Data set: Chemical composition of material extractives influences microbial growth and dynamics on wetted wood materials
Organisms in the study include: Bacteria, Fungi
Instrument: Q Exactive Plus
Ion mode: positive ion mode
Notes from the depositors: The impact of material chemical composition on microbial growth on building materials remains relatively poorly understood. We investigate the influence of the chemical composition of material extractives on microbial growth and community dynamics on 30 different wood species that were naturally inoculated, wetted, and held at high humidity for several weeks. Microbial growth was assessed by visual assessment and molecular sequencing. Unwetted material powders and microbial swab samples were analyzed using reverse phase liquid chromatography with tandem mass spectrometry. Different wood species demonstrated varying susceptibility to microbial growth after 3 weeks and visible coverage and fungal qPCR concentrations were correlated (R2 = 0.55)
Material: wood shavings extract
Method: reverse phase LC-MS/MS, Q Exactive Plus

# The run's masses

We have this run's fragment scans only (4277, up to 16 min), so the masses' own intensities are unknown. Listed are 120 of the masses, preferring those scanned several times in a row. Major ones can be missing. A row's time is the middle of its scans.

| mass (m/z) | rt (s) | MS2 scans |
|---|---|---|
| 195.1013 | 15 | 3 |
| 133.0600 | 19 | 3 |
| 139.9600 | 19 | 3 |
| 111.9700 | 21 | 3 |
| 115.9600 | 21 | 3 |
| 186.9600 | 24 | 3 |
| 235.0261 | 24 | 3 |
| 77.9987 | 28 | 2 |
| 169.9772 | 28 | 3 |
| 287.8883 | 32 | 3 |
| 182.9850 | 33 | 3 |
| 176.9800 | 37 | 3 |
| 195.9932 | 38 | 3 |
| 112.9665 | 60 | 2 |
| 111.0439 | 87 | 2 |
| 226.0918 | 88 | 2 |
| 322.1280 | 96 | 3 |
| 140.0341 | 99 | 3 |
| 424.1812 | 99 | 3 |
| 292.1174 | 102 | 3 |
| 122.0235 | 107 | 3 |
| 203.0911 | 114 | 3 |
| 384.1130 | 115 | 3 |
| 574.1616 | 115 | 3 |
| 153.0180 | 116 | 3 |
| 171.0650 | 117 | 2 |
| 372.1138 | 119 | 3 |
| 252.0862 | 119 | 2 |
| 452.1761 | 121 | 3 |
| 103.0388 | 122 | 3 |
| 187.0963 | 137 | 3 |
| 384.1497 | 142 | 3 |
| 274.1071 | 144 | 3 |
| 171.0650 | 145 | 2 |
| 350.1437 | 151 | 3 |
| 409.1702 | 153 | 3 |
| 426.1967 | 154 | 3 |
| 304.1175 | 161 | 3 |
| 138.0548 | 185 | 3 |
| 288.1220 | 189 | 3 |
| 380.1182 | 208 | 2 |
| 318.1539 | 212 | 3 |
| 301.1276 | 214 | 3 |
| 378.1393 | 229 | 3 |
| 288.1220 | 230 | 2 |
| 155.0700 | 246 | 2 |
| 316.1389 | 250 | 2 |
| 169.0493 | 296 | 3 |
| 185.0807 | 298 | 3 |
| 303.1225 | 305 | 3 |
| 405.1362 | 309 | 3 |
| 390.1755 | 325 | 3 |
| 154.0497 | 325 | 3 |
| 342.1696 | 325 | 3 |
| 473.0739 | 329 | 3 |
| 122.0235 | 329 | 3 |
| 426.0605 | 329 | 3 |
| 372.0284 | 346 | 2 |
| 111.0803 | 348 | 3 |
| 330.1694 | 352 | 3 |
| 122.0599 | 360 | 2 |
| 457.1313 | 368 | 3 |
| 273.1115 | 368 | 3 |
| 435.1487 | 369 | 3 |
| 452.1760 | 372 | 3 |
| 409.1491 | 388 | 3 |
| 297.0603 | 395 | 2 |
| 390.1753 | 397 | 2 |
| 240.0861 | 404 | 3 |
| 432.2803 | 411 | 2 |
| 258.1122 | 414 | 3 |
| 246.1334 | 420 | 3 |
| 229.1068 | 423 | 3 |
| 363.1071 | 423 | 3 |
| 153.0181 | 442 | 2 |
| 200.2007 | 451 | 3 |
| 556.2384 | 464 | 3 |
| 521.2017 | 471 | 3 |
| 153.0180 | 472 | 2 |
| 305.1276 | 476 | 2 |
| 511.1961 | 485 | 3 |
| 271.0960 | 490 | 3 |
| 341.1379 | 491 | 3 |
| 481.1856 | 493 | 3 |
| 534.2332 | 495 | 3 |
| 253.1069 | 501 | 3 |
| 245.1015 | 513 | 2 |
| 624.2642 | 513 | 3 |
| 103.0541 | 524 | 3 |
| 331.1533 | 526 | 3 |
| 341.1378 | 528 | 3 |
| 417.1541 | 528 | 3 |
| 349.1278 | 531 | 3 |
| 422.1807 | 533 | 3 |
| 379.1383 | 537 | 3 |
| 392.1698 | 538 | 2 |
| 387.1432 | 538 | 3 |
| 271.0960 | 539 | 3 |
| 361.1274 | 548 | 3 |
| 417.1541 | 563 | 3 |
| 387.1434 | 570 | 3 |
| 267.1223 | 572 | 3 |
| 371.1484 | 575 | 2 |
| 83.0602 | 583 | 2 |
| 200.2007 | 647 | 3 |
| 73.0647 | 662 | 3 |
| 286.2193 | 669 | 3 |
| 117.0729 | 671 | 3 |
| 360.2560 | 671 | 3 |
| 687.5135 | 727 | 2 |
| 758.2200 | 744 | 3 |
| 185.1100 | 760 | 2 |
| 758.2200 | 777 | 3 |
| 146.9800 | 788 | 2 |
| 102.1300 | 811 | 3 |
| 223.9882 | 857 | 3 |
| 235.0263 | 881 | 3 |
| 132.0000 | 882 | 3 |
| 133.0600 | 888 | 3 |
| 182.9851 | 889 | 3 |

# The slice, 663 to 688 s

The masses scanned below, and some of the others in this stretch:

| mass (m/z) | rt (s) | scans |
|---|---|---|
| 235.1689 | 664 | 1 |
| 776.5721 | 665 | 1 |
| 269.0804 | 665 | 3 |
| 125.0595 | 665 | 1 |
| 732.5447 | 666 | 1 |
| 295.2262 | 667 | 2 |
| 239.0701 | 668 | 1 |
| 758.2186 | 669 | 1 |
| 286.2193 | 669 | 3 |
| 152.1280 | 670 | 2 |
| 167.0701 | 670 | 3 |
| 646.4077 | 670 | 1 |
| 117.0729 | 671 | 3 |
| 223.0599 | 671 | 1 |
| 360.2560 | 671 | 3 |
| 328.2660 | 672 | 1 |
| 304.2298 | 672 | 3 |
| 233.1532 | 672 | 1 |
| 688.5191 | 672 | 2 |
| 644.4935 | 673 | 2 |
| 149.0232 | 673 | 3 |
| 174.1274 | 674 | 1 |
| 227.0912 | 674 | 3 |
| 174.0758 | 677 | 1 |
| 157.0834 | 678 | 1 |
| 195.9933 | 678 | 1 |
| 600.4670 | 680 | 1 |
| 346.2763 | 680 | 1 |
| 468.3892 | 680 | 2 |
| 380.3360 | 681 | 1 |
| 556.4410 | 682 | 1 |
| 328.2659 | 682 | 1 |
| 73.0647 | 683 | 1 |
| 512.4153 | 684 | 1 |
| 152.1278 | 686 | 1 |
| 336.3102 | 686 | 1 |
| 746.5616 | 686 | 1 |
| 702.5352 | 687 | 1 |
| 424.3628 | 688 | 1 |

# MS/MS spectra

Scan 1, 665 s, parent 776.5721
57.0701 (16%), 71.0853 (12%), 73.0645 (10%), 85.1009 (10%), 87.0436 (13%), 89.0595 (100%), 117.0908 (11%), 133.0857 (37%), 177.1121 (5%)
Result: C38H82NO14+; most likely C38H78O14 as [M+NH4]+. No structure assigned. Confidence 0.92. Likely class: Organooxygen compounds.
Peaks:
57.0701: C4H9+
71.0853: C5H11+
73.0645: C4H9O+
85.1009: C6H13+
87.0436: C4H7O2+
89.0595: C4H9O2+
117.0908: C6H13O2+
133.0857: C6H13O3+
177.1121: C8H17O4+
Ranked candidates for C38H78O14 [M+NH4]+:
CCCCCCCCCCCCOCCOCCOCCOCCOCCOCCOCCOCCOCCOCCOCCOCCOCCO 0.47
other 0.53

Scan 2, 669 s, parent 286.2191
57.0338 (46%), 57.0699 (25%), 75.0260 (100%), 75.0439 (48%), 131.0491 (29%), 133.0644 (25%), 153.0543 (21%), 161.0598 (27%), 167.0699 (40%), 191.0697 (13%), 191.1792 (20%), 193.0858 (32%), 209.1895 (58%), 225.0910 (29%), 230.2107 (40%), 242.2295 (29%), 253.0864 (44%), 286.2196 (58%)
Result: Losses from the precursor: CO2 to 242.2295. Fragments with one fitting formula: 75.0439 C3H7O2+, 57.0699 C4H9+, 57.0338 C3H5O+.

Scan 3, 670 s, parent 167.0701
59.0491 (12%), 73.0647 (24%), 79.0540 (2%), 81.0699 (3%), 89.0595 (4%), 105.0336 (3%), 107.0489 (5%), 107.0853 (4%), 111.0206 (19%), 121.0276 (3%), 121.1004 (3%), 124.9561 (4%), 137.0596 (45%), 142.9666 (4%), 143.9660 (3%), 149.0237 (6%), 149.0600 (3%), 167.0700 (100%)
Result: C9H11O3+; most likely C9H10O3 as [M+H]+. No structure assigned. Confidence 0.85.
Peaks:
59.0491: C3H7O+
79.0540: C6H7+
81.0699: C6H9+
105.0336: C7H5O+
107.0489: C7H7O+
121.0276: C7H5O2+
137.0596: C8H9O2+
149.0600: C9H9O2+
167.0700: precursor

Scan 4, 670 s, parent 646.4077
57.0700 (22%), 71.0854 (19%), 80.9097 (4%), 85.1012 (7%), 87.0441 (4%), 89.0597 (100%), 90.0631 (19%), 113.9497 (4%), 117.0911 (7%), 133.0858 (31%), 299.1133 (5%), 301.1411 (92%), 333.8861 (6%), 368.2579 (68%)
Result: Fragments with one fitting formula: 133.0858 C6H13O3+, 117.0911 C6H13O2+, 89.0597 C4H9O2+, 85.1012 C6H13+, 71.0854 C5H11+, 57.0700 C4H9+.

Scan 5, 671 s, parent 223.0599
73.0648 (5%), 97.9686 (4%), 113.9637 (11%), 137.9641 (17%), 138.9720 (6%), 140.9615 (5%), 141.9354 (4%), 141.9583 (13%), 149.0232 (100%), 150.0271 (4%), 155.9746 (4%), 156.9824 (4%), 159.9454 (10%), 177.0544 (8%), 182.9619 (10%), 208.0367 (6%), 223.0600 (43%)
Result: C11H11O5+; most likely C11H10O5 as [M+H]+. No structure assigned. Confidence 0.76.
Peaks:
149.0232: C8H5O3+
177.0544: C10H9O3+
223.0600: precursor
Ranked candidates for C11H10O5 [M+H]+:
ethyl 2-(1,3-benzodioxol-5-yl)-2-oxoacetate, CCOC(=O)C(=O)c1ccc2c(c1)OCO2 0.06
2-(2-oxopropoxycarbonyl)benzoic acid, CC(=O)COC(=O)c1ccccc1C(=O)O 0.06
2-(oxiran-2-ylmethoxycarbonyl)benzoic acid, O=C(O)c1ccccc1C(=O)OCC1CO1 0.04
other 0.84

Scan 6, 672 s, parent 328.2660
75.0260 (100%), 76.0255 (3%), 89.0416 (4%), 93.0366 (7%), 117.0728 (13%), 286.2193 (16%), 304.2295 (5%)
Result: Losses from the precursor: C3H6 to 286.2193. Ranked ion formulas (unconfirmed): C19H38NOS+ 0.16.

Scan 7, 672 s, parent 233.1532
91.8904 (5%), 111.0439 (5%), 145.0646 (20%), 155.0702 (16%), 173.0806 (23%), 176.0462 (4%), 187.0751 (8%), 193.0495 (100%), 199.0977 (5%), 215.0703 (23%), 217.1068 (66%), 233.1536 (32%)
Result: Tentative composition C15H21O2+. The call may need more than this one scan. Some main peaks are unassigned, so the spectrum may be mixed.

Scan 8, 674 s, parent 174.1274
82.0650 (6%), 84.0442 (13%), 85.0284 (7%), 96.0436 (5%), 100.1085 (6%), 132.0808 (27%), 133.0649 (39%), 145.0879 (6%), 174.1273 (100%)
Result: Tentative composition C12H16N+.

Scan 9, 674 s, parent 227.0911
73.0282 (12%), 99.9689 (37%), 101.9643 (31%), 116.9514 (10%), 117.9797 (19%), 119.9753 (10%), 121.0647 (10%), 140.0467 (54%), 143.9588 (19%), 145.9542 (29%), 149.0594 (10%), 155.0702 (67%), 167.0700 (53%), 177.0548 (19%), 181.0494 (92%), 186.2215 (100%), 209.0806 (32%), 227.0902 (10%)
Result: C11H15O5+; most likely C11H14O5 as [M+H]+. No structure assigned. Confidence 0.99. Likely class: Organooxygen compounds.
Peaks:
73.0282: C3H5O2+
121.0647: C8H9O+
140.0467: C7H8O3+•
149.0594: C9H9O2+
155.0702: C8H11O3+
167.0700: C9H11O3+
177.0548: C10H9O3+
181.0494: C9H9O4+
209.0806: C11H13O4+
227.0902: precursor
Ranked candidates for C11H14O5 [M+H]+:
COc1cc(C(=O)CCO)cc(OC)c1O 0.34
3-hydroxy-1-(3-hydroxy-4,5-dimethoxyphenyl)propan-1-one, COc1cc(C(=O)CCO)cc(O)c1OC 0.07
other 0.59

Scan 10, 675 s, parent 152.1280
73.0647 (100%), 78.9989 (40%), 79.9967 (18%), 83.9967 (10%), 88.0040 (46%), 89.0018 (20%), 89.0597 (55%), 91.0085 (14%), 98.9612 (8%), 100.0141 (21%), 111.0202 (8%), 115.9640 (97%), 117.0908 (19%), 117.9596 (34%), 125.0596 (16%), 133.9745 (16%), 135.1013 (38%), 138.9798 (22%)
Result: [M+NH4]+ of C6H14O3; best candidate, uncertain: 2-(2-Ethoxyethoxy)ethanol, CCOCCOCCO. Some main peaks are unassigned, so the spectrum may be mixed.

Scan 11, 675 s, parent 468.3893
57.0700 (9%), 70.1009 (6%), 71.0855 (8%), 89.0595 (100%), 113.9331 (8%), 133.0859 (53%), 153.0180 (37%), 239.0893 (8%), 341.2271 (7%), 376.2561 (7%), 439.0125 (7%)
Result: Tentatively Hexaethylene glycol monododecyl ether, CCCCCCCCCCCCOCCOCCOCCOCCOCCOCCO or a related isomer (C24H50O7, [M+NH4]+). Confidence 0.55. Likely class: Organooxygen compounds.
Peaks:
57.0700: C4H9+
71.0855: C5H11+

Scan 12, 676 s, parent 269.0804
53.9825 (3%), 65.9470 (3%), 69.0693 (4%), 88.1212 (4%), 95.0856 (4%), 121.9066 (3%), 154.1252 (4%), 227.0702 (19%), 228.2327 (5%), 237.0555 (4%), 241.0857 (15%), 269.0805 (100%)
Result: The ion is C16H13O4+.

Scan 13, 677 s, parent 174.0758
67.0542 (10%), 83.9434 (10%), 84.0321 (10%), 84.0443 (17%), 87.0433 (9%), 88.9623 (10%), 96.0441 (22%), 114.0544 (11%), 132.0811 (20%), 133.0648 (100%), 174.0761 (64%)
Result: Tentative composition C7H12NO4+. The call may need more than this one scan.

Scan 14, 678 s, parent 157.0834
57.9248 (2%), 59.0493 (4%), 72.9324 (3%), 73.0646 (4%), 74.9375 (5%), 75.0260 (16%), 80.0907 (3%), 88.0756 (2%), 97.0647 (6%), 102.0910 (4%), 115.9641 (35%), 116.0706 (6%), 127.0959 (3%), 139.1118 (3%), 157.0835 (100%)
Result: The ion is C6H14NaO3+. This ion alone may not settle the call.

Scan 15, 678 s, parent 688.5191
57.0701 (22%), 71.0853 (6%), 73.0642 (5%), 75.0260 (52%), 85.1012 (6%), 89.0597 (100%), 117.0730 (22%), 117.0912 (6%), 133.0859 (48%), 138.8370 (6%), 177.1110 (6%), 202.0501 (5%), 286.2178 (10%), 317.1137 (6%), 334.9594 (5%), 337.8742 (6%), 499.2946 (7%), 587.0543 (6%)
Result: Tentatively CCCCCCCCCCCCOCCOCCOCCOCCOCCOCCOCCOCCOCCOCCOCCO or a related isomer (C34H70O12, [M+NH4]+). Confidence 0.51. Likely class: Organooxygen compounds.
Peaks:
57.0701: C4H9+
71.0853: C5H11+
73.0642: C4H9O+
85.1012: C6H13+
89.0597: C4H9O2+
117.0912: C6H13O2+
133.0859: C6H13O3+
177.1110: C8H17O4+
202.0501: C11H8NO3+
Ranked candidates for C34H70O12 [M+NH4]+:
CCCCCCCCCCCCOCCOCCOCCOCCOCCOCCOCCOCCOCCOCCOCCO 0.17
other 0.83

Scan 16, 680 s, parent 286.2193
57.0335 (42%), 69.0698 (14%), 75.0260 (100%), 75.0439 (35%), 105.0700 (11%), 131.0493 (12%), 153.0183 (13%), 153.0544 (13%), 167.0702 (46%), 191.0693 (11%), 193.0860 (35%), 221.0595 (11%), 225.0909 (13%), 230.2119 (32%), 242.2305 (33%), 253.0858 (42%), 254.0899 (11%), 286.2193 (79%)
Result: Losses from the precursor: CO2 to 242.2305. Fragments with one fitting formula: 75.0439 C3H7O2+, 69.0698 C5H9+, 57.0335 C3H5O+.

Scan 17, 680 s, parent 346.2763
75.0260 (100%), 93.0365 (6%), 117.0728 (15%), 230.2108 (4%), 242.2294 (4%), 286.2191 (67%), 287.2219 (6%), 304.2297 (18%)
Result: Losses from the precursor: C3H6 to 304.2297. Ranked ion formulas (unconfirmed): C19H40NO2S+ 0.51. The first would be C19H39NO2S as [M+H]+. Under C19H40NO2S+: fragments: 304.2297 C16H34NO2S+, 286.2191 C16H32NOS+, 230.2108 C13H28NO2+, 117.0728 C6H13S+, 93.0365 C3H9OS+, 75.0260 C3H7S+.

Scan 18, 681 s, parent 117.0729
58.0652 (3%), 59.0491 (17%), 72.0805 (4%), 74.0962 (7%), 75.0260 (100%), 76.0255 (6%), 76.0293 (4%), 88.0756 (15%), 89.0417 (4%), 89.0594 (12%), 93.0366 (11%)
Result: Losses from the precursor: C3H6 to 75.0260.

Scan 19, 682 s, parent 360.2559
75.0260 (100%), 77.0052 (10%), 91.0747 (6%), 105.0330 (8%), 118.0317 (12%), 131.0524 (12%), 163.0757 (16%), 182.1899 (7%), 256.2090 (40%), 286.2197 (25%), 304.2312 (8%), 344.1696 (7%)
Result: Tentative composition C19H38NO3S+. This ion alone may not settle the call. Confidence 0.61.
Peaks:
75.0260: C3H7S+
77.0052: C2H5OS+
91.0747: C4H11O2+
105.0330: C7H5O+
118.0317: C4H8NOS+
131.0524: C6H11OS+
163.0757: C10H11O2+
182.1899: C12H24N+
256.2090: C15H30NS+
286.2197: C16H32NOS+
304.2312: C16H34NO2S+

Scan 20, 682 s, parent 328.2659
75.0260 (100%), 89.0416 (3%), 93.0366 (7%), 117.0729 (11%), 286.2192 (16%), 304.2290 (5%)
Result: Losses from the precursor: C3H6 to 286.2192. Ranked ion formulas (unconfirmed): C19H38NOS+ 0.49.

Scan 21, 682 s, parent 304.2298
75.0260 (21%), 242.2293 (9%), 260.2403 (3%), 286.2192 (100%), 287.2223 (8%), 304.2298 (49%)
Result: Losses from the precursor: H2O to 286.2192. Ranked ion formulas (unconfirmed): C16H34NO2S+ 0.42.

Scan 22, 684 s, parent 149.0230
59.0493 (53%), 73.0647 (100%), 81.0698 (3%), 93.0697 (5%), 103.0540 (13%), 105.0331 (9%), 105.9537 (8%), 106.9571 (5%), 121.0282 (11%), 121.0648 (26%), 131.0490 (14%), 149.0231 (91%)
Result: The ion is C8H5O3+. This scan alone may not settle the call. Some main peaks are unassigned, so the spectrum may be mixed.

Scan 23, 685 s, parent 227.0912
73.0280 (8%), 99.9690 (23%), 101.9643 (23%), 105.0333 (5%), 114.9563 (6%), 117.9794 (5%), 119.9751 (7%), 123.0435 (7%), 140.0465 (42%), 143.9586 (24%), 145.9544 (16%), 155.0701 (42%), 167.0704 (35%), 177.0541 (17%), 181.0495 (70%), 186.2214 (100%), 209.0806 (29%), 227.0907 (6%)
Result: C11H15O5+; most likely C11H14O5 as [M+H]+. No structure assigned. Confidence 0.99. Likely class: Organooxygen compounds.
Peaks:
73.0280: C3H5O2+
105.0333: C7H5O+
123.0435: C7H7O2+
140.0465: C7H8O3+•
155.0701: C8H11O3+
167.0704: C9H11O3+
177.0541: C10H9O3+
181.0495: C9H9O4+
209.0806: C11H13O4+
227.0907: precursor
Ranked candidates for C11H14O5 [M+H]+:
COc1cc(C(=O)CCO)cc(OC)c1O 0.34
3-hydroxy-1-(3-hydroxy-4,5-dimethoxyphenyl)propan-1-one, COc1cc(C(=O)CCO)cc(O)c1OC 0.07
other 0.59

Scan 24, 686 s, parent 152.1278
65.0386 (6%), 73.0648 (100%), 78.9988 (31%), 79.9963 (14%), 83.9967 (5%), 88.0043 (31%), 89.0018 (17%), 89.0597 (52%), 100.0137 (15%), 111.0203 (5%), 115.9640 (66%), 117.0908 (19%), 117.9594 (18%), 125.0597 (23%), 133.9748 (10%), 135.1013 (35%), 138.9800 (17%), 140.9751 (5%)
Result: [M+NH4]+ of C6H14O3; best candidate, uncertain: 2-(2-Ethoxyethoxy)ethanol, CCOCCOCCO. Some main peaks are unassigned, so the spectrum may be mixed.

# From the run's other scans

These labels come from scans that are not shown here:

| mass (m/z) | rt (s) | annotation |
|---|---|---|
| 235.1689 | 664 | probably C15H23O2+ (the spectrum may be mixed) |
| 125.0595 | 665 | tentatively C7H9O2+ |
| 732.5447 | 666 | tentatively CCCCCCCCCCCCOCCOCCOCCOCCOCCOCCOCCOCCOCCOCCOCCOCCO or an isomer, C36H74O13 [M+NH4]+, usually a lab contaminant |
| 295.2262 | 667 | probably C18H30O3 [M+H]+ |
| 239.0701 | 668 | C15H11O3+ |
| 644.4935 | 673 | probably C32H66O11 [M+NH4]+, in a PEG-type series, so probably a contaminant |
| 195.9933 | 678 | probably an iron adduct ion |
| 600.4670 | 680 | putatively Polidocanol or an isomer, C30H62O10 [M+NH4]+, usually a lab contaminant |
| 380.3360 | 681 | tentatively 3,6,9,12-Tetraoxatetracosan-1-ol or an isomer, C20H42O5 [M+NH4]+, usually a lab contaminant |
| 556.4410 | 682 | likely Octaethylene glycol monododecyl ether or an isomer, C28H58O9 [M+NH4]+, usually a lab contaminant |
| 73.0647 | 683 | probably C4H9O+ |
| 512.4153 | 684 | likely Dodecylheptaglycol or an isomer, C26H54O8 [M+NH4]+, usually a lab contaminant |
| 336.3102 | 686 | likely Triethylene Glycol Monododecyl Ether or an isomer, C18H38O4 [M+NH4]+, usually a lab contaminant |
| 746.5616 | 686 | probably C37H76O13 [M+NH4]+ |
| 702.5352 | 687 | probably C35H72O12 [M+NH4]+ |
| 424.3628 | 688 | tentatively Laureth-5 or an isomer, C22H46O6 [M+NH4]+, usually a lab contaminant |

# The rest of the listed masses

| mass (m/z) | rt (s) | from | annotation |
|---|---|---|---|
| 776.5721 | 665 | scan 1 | probably C38H78O14 [M+NH4]+, in a PEG-type series, so probably a contaminant |
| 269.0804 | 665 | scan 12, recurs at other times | probably C16H13O4+ (perhaps background, or a peak's tail) |
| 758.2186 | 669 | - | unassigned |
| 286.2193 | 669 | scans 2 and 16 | unassigned |
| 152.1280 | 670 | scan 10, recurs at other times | tentatively 2-(2-Ethoxyethoxy)ethanol, C6H14O3 [M+NH4]+ (the spectrum may be mixed), usually a lab contaminant (perhaps background, or a peak's tail) |
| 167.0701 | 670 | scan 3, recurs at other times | probably C9H10O3 [M+H]+ (perhaps background, or a peak's tail) |
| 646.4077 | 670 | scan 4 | unassigned |
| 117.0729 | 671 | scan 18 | unassigned |
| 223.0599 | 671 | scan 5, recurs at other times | probably C11H10O5 [M+H]+ (perhaps background, or a peak's tail) |
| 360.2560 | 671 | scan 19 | tentatively C19H38NO3S+ |
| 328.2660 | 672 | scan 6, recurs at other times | unassigned (perhaps background, or a peak's tail) |
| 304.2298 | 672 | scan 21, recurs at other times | unassigned (perhaps background, or a peak's tail) |
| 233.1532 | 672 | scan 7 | tentatively C15H21O2+ (the spectrum may be mixed) |
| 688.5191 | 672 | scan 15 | tentatively CCCCCCCCCCCCOCCOCCOCCOCCOCCOCCOCCOCCOCCOCCOCCO or an isomer, C34H70O12 [M+NH4]+, usually a lab contaminant |
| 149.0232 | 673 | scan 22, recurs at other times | probably C8H5O3+ (the spectrum may be mixed) (perhaps background, or a peak's tail) |
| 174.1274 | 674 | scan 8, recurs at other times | tentatively C12H16N+ (perhaps background, or a peak's tail) |
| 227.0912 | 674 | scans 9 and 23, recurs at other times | probably C11H14O5 [M+H]+ (perhaps background, or a peak's tail) |
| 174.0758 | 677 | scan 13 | tentatively C7H12NO4+ |
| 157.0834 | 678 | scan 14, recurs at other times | probably C6H14NaO3+ (perhaps background, or a peak's tail) |
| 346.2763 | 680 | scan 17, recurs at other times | unassigned (perhaps background, or a peak's tail) |
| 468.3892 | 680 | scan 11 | tentatively Hexaethylene glycol monododecyl ether or an isomer, C24H50O7 [M+NH4]+, usually a lab contaminant |
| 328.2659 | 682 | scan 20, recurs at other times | unassigned (perhaps background, or a peak's tail) |
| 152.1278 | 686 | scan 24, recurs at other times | tentatively 2-(2-Ethoxyethoxy)ethanol, C6H14O3 [M+NH4]+ (the spectrum may be mixed), usually a lab contaminant (perhaps background, or a peak's tail) |